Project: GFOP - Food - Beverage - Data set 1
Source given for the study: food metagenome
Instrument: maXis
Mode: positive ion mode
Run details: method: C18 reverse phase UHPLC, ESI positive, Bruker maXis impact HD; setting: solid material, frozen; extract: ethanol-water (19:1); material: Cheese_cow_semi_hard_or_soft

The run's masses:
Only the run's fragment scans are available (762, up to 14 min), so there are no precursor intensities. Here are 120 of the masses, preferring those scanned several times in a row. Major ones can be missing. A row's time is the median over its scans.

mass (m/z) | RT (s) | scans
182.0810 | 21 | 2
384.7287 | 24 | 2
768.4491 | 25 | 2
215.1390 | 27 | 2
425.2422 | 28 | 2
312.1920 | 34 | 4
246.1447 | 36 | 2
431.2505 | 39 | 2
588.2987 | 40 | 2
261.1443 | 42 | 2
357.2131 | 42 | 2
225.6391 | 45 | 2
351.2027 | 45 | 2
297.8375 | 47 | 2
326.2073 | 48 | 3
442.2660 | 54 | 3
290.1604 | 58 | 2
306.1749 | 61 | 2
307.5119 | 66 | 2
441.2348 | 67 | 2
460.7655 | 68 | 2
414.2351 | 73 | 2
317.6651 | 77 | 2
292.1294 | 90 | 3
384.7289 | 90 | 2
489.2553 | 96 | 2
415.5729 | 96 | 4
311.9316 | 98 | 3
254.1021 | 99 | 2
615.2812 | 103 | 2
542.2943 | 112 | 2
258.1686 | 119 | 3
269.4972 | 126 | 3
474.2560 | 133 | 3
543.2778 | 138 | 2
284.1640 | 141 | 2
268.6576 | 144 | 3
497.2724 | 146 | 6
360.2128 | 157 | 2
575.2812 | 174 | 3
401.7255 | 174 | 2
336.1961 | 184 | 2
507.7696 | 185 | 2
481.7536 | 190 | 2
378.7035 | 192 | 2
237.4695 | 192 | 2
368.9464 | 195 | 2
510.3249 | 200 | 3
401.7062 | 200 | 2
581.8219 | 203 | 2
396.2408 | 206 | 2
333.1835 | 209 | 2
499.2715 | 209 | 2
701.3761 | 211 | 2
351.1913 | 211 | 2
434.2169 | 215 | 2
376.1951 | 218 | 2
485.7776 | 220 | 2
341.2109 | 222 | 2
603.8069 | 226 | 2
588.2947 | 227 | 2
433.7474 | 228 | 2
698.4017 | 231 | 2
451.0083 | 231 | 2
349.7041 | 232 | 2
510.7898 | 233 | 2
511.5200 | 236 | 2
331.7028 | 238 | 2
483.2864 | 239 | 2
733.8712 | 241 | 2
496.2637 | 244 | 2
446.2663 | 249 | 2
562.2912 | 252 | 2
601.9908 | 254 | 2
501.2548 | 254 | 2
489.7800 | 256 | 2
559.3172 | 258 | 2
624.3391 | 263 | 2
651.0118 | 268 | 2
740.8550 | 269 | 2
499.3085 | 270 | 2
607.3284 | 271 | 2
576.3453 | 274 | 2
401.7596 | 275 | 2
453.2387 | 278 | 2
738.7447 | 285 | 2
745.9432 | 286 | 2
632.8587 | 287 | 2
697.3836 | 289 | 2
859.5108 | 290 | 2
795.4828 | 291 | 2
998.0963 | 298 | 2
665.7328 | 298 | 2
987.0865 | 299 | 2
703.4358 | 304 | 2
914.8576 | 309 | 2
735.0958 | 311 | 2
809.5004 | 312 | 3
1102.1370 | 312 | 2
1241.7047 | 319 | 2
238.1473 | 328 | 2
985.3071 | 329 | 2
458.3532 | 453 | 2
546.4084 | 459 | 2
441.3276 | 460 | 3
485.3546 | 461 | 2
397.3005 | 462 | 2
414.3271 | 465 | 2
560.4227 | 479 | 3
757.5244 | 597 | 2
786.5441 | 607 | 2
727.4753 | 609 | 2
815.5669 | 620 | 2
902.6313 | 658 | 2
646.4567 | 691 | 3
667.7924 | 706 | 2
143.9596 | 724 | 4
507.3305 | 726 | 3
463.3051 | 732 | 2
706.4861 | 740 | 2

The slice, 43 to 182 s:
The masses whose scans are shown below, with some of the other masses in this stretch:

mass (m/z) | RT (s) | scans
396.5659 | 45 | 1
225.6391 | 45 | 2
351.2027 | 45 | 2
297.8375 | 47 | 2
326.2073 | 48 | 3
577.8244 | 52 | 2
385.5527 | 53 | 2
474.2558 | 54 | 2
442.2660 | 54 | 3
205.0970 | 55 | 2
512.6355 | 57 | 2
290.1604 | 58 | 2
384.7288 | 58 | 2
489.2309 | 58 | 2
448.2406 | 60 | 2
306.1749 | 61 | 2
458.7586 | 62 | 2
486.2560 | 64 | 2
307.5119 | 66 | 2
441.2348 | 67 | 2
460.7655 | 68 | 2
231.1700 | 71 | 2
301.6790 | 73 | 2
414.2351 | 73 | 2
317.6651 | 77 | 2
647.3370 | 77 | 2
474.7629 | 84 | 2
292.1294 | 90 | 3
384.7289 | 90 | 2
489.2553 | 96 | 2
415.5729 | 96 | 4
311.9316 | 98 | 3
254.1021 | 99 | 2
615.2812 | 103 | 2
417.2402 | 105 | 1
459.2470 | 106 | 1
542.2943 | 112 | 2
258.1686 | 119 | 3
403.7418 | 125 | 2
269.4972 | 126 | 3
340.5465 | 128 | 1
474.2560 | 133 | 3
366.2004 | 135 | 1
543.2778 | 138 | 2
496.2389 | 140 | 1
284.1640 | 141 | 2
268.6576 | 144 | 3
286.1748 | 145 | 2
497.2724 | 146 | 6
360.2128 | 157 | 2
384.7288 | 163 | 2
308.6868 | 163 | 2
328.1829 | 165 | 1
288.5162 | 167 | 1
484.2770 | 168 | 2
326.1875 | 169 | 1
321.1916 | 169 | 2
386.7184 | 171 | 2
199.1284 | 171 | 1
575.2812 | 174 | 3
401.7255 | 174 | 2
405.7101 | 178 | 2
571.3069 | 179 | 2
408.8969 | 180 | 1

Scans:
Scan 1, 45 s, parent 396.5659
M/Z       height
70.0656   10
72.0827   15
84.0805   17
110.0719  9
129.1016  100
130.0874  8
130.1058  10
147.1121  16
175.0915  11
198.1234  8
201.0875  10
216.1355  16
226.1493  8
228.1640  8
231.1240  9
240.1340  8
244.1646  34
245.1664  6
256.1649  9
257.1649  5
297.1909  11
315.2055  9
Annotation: By mass alone: 147.1121 C6H15N2O2+, 84.0805 C5H10N+, 70.0656 C4H8N+. No confident formula. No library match.

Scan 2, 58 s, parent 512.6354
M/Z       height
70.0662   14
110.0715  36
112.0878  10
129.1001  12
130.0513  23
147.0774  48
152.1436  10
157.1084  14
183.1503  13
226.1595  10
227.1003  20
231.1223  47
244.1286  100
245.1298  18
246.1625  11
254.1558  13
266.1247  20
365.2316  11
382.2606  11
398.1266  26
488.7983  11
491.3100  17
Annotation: By mass alone: 152.1436 C10H18N+. No confident formula. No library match.

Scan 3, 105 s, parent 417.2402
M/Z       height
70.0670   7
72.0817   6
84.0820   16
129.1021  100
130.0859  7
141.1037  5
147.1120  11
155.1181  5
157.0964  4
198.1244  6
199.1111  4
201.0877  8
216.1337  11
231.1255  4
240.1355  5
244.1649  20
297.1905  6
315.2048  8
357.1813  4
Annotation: By mass alone: 155.1181 C8H15N2O+, 147.1120 C6H15N2O2+, 72.0817 C4H10N+. No confident formula. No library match.

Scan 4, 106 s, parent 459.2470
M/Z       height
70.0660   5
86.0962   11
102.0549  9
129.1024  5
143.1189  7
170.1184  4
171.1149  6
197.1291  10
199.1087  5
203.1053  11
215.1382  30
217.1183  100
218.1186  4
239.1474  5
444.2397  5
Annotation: Likely formula C20H34N4O8 ([M+H]+, ion C20H35N4O8+). A better scan would help confirm this. Confidence 0.80.
Candidates for C20H34N4O8 [M+H]+, with the chance of each: CCC(C)C(NC(=O)C(N)CCC(=O)O)C(=O)N1CCCC1C(=O)NC(C(=O)O)C(C)O (in silico) 0.11 | CC(C)CC(NC(=O)C(N)CCC(=O)O)C(=O)N1CCCC1C(=O)NC(C(=O)O)C(C)O (in silico) 0.03 | something else 0.86
Fragment ions: 70.0660: C4H8N+ | 86.0962: C5H12N+ | 102.0549: C4H8NO2+ | 170.1184: C9H16NO2+ | 197.1291: C10H17N2O2+ | 199.1087: C9H15N2O3+ | 215.1382: C10H19N2O3+ | 217.1183: C9H17N2O4+ | 218.1186: C13H16NO2+

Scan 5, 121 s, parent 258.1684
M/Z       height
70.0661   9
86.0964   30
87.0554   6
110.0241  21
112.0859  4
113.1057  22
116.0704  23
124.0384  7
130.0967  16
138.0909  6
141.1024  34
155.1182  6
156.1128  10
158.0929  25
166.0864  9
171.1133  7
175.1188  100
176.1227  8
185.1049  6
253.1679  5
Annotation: Best ion formula, uncertain: C13H24NO4+. The call may need more than this one scan.

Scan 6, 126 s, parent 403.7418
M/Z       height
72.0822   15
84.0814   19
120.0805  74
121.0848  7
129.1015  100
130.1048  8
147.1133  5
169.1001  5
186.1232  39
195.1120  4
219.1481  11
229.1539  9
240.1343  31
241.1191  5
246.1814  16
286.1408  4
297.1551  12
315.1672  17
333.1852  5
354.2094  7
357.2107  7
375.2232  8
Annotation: By mass alone: 84.0814 C5H10N+. No confident formula. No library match.

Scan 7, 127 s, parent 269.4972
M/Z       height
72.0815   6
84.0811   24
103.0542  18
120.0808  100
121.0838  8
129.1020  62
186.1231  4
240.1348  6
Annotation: No confident formula. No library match.

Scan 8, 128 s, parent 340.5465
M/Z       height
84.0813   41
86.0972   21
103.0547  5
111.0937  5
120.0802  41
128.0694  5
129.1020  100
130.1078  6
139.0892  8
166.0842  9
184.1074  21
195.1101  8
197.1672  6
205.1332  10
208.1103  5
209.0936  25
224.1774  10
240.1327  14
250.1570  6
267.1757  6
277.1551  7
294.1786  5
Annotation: By mass alone: 103.0547 C8H7+, 86.0972 C5H12N+, 84.0813 C5H10N+. No confident formula. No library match.

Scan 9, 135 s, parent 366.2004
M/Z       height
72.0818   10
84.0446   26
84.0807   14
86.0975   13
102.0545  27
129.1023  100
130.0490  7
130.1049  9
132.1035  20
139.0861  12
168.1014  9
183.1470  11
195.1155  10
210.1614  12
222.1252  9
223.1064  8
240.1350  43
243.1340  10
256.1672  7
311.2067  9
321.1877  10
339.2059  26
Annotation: By mass alone: 130.0490 C5H8NO3+, 102.0545 C4H8NO2+, 84.0807 C5H10N+, 84.0446 C4H6NO+, 72.0818 C4H10N+. No confident formula. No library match.

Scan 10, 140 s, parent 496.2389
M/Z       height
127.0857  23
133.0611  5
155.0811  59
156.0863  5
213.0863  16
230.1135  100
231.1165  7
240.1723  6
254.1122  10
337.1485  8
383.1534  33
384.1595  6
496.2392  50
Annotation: Likely formula C20H35N5O8 ([M+Na]+, ion C20H35N5NaO8+). Another ion of the same compound would help confirm this. Confidence 0.83.
Fragment ions: 127.0857: C6H11N2O+ | 133.0611: C4H9N2O3+ | 155.0811: C7H11N2O2+ | 213.0863: C9H13N2O4+ | 240.1723: C15H23NNa+ | 383.1534: C14H24N4NaO7+ | 496.2392: precursor

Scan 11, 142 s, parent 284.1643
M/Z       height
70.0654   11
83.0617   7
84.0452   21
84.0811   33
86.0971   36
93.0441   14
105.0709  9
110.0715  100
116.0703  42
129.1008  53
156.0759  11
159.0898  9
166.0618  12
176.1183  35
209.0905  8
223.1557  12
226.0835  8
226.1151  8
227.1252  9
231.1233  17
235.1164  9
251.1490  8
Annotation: By mass alone: 93.0441 C5H5N2+, 86.0971 C5H12N+, 84.0811 C5H10N+, 84.0452 C4H6NO+, 70.0654 C4H8N+. No confident formula. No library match.

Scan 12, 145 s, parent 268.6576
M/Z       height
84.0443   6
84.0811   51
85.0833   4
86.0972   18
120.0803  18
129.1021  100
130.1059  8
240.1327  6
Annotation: No confident formula. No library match.

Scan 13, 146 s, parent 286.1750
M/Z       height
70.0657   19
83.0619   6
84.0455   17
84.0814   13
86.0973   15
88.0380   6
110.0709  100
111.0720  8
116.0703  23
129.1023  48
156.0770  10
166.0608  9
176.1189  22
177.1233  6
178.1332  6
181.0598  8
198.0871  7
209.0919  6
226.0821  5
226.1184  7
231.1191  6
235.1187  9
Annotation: By mass alone: 116.0703 C5H10NO2+, 110.0709 C5H8N3+, 86.0973 C5H12N+, 84.0814 C5H10N+, 70.0657 C4H8N+. No confident formula. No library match.

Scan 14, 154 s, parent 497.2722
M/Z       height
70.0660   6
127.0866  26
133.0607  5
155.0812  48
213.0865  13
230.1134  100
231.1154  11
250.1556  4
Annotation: Tentatively CCC(C)C(NC(=O)C1CCCN1C(=O)CN)C(=O)N1CCCC1C(=O)NC(CC(N)=O)C(=O)O or a related isomer (C22H36N6O7, [M+H]+). Confidence 0.52. Class: Polypeptides.
Fragment ions: 70.0660: C4H8N+ | 127.0866: C6H11N2O+ | 133.0607: C4H9N2O3+ | 155.0812: C7H11N2O2+ | 213.0865: C9H13N2O4+ | 230.1134: C9H16N3O4+ | 250.1556: C13H20N3O2+

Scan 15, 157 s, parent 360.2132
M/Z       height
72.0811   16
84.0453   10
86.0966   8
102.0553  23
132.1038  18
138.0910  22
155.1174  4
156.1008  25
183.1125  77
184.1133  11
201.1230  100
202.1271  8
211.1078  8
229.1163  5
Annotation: Tentatively Glu-Val-Leu, CC(C)CC(NC(=O)C(NC(=O)C(N)CCC(=O)O)C(C)C)C(=O)O or a related isomer (C16H29N3O6, [M+H]+). Confidence 0.52.
Candidates for C16H29N3O6 [M+H]+, with the chance of each: Glu-Val-Leu, CC(C)CC(NC(=O)C(NC(=O)C(N)CCC(=O)O)C(C)C)C(=O)O 0.32 | Glu-Val-Ile, CCC(C)C(NC(=O)C(NC(=O)C(N)CCC(=O)O)C(C)C)C(=O)O 0.11 | something else 0.57
Fragment ions: 72.0811: C4H10N+ | 84.0453: C4H6NO+ | 86.0966: C5H12N+ | 102.0553: C4H8NO2+ | 138.0910: C8H12NO+ | 155.1174: C8H15N2O+ | 183.1125: C9H15N2O2+ | 201.1230: C9H17N2O3+ | 211.1078: C10H15N2O3+

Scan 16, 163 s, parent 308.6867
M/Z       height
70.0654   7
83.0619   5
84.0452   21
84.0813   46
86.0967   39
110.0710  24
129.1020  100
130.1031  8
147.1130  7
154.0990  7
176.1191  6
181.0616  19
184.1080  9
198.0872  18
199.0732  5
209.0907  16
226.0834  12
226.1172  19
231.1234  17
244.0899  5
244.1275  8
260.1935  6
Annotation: By mass alone: 86.0967 C5H12N+, 84.0813 C5H10N+, 84.0452 C4H6NO+, 70.0654 C4H8N+. No confident formula. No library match.

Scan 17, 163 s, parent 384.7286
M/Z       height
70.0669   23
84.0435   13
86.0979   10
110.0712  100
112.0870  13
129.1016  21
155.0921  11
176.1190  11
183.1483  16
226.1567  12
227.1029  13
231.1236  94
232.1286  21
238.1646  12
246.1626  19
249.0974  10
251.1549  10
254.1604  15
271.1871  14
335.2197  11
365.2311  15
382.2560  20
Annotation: By mass alone: 155.0921 C6H11N4O+. No confident formula. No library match.

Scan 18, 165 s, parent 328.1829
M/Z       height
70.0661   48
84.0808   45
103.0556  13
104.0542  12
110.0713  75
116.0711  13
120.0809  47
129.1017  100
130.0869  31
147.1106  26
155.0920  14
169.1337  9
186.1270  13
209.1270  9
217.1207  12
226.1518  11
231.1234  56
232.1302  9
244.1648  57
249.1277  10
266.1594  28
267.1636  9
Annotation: By mass alone: 155.0920 C6H11N4O+, 130.0869 C6H12NO2+, 116.0711 C5H10NO2+, 84.0808 C5H10N+, 70.0661 C4H8N+. No confident formula. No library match.

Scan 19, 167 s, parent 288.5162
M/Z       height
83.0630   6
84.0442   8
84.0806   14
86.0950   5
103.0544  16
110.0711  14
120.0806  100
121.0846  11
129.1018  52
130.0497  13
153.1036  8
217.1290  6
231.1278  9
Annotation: By mass alone: 84.0806 C5H10N+, 84.0442 C4H6NO+. No confident formula. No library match.

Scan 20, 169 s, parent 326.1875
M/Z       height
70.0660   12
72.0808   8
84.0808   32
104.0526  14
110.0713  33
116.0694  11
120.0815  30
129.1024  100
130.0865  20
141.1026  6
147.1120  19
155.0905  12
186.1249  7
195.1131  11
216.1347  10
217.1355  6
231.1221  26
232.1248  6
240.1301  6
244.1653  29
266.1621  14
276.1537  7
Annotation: By mass alone: 147.1120 C6H15N2O2+, 141.1026 C7H13N2O+, 130.0865 C6H12NO2+, 84.0808 C5H10N+, 72.0808 C4H10N+, 70.0660 C4H8N+. No confident formula. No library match.

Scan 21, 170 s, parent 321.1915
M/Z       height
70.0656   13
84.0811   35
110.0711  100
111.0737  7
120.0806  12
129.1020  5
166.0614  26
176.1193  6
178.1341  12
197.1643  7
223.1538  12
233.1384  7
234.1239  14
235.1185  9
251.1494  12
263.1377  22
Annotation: Likely formula C16H24N4O3 ([M+H]+, ion C16H25N4O3+). Confidence 0.86. Class: Cinnamic acids and derivatives. A better scan would help confirm this.
Candidates for C16H24N4O3 [M+H]+, with the chance of each: CN=C(N)NCCCCNC(=O)C=Cc1ccc(O)c(OC)c1 (in silico) 0.16 | something else 0.84
Fragment ions: 70.0656: C4H8N+ | 84.0811: C5H10N+ | 110.0711: C5H8N3+ | 166.0614: C7H8N3O2+ | 178.1341: C10H16N3+ | 197.1643: C11H21N2O+ | 223.1538: C11H19N4O+ | 233.1384: C12H17N4O+ | 234.1239: C12H16N3O2+ | 235.1185: C11H15N4O2+ | 251.1494: C12H19N4O2+ | 263.1377: C14H19N2O3+

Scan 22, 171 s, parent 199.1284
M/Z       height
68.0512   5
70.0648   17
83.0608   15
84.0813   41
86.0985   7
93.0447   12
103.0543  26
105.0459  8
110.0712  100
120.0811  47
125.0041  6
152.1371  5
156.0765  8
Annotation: By mass alone: 84.0813 C5H10N+, 83.0608 C4H7N2+. No confident formula. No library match.

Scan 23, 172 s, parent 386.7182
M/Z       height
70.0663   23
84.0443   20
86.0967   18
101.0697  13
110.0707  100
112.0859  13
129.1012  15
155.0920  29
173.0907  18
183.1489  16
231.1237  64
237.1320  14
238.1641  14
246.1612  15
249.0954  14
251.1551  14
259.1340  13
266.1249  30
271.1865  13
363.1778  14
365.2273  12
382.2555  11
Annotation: By mass alone: 155.0920 C6H11N4O+, 110.0707 C5H8N3+, 86.0967 C5H12N+, 84.0443 C4H6NO+. No confident formula. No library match.

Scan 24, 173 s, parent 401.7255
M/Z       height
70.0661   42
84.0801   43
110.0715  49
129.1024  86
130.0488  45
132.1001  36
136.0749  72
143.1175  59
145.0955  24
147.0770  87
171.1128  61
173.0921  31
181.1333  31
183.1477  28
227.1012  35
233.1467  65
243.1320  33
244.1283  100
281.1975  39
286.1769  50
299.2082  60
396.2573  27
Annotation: By mass alone: 84.0801 C5H10N+, 70.0661 C4H8N+. No confident formula. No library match.

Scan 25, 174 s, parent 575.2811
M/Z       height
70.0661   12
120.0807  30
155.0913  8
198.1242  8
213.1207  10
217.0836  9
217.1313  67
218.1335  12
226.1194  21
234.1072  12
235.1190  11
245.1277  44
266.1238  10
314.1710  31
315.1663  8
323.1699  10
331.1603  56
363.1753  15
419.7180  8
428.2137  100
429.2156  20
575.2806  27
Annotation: [M+H]+ of C27H38N6O8; probably NC(=O)CCC(NC(=O)C1CCCN1C(=O)C1CCCN1C(=O)C(N)Cc1ccccc1)C(=O)NC(CO)C(=O)O or a near isomer. Confidence 0.73. Class: Polypeptides.
Fragment ions: 70.0661: C4H8N+ | 198.1242: C9H16N3O2+ | 213.1207: C8H15N5O2+• | 217.0836: C9H9N6O+ | 226.1194: C10H16N3O3+ | 245.1277: C14H17N2O2+ | 314.1710: C14H24N3O5+ | 315.1663: C13H23N4O5+ | 331.1603: C13H23N4O6+ | 428.2137: C18H30N5O7+ | 575.2806: precursor

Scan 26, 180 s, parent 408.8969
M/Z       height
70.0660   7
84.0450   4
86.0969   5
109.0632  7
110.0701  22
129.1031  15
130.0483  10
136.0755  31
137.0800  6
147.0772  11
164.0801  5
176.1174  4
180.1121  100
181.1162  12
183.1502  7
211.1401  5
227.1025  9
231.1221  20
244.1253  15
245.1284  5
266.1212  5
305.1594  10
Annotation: By mass alone: 70.0660 C4H8N+. No confident formula. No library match.

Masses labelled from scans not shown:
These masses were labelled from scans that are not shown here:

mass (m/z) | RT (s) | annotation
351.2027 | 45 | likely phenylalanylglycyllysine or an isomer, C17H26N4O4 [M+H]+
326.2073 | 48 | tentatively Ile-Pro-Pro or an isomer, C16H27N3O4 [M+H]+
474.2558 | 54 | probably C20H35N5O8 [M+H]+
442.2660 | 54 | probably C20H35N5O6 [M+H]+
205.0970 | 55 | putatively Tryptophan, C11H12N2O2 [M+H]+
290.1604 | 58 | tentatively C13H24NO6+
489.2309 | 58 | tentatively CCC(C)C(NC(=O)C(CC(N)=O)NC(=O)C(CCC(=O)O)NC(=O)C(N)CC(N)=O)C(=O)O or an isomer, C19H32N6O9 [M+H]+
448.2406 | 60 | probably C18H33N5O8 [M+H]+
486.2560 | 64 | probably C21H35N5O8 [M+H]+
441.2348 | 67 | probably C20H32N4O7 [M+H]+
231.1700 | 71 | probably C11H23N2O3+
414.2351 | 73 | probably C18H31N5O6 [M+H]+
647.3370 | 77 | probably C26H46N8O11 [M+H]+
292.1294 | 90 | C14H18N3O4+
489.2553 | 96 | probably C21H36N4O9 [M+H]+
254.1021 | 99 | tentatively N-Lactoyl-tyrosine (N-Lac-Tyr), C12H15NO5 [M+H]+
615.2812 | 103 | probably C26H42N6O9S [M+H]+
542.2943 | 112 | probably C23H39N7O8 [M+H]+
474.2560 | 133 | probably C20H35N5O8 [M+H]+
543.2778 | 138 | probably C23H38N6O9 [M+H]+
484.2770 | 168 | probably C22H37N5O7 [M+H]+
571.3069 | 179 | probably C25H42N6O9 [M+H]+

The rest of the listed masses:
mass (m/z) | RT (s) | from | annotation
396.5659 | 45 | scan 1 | unassigned
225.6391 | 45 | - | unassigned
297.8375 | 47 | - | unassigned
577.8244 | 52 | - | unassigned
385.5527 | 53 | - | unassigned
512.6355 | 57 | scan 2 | unassigned
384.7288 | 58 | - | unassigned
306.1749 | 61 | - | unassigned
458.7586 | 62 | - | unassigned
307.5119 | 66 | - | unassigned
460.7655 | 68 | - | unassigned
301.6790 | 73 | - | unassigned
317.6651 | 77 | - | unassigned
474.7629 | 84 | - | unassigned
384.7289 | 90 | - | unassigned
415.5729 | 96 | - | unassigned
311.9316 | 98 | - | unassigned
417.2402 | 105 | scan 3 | unassigned
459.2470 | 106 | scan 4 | probably C20H34N4O8 [M+H]+
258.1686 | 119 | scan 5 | tentatively C13H24NO4+
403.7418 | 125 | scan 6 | unassigned
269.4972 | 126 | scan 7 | unassigned
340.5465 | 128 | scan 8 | unassigned
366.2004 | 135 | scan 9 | unassigned
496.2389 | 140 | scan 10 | probably C20H35N5O8 [M+Na]+
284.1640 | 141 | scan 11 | unassigned
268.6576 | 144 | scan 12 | unassigned
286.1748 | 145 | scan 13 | unassigned
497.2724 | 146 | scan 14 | tentatively CCC(C)C(NC(=O)C1CCCN1C(=O)CN)C(=O)N1CCCC1C(=O)NC(CC(N)=O)C(=O)O or an isomer, C22H36N6O7 [M+H]+
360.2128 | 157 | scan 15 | tentatively Glu-Val-Leu or an isomer, C16H29N3O6 [M+H]+
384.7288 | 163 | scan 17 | unassigned
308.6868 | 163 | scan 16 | unassigned
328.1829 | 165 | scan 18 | unassigned
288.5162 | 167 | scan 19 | unassigned
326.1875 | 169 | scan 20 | unassigned
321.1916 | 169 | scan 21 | probably C16H24N4O3 [M+H]+
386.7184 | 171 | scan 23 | unassigned
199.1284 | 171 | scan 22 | unassigned
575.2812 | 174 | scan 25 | likely NC(=O)CCC(NC(=O)C1CCCN1C(=O)C1CCCN1C(=O)C(N)Cc1ccccc1)C(=O)NC(CO)C(=O)O or an isomer, C27H38N6O8 [M+H]+
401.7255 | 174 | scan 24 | unassigned
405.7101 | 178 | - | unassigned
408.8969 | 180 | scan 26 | unassigned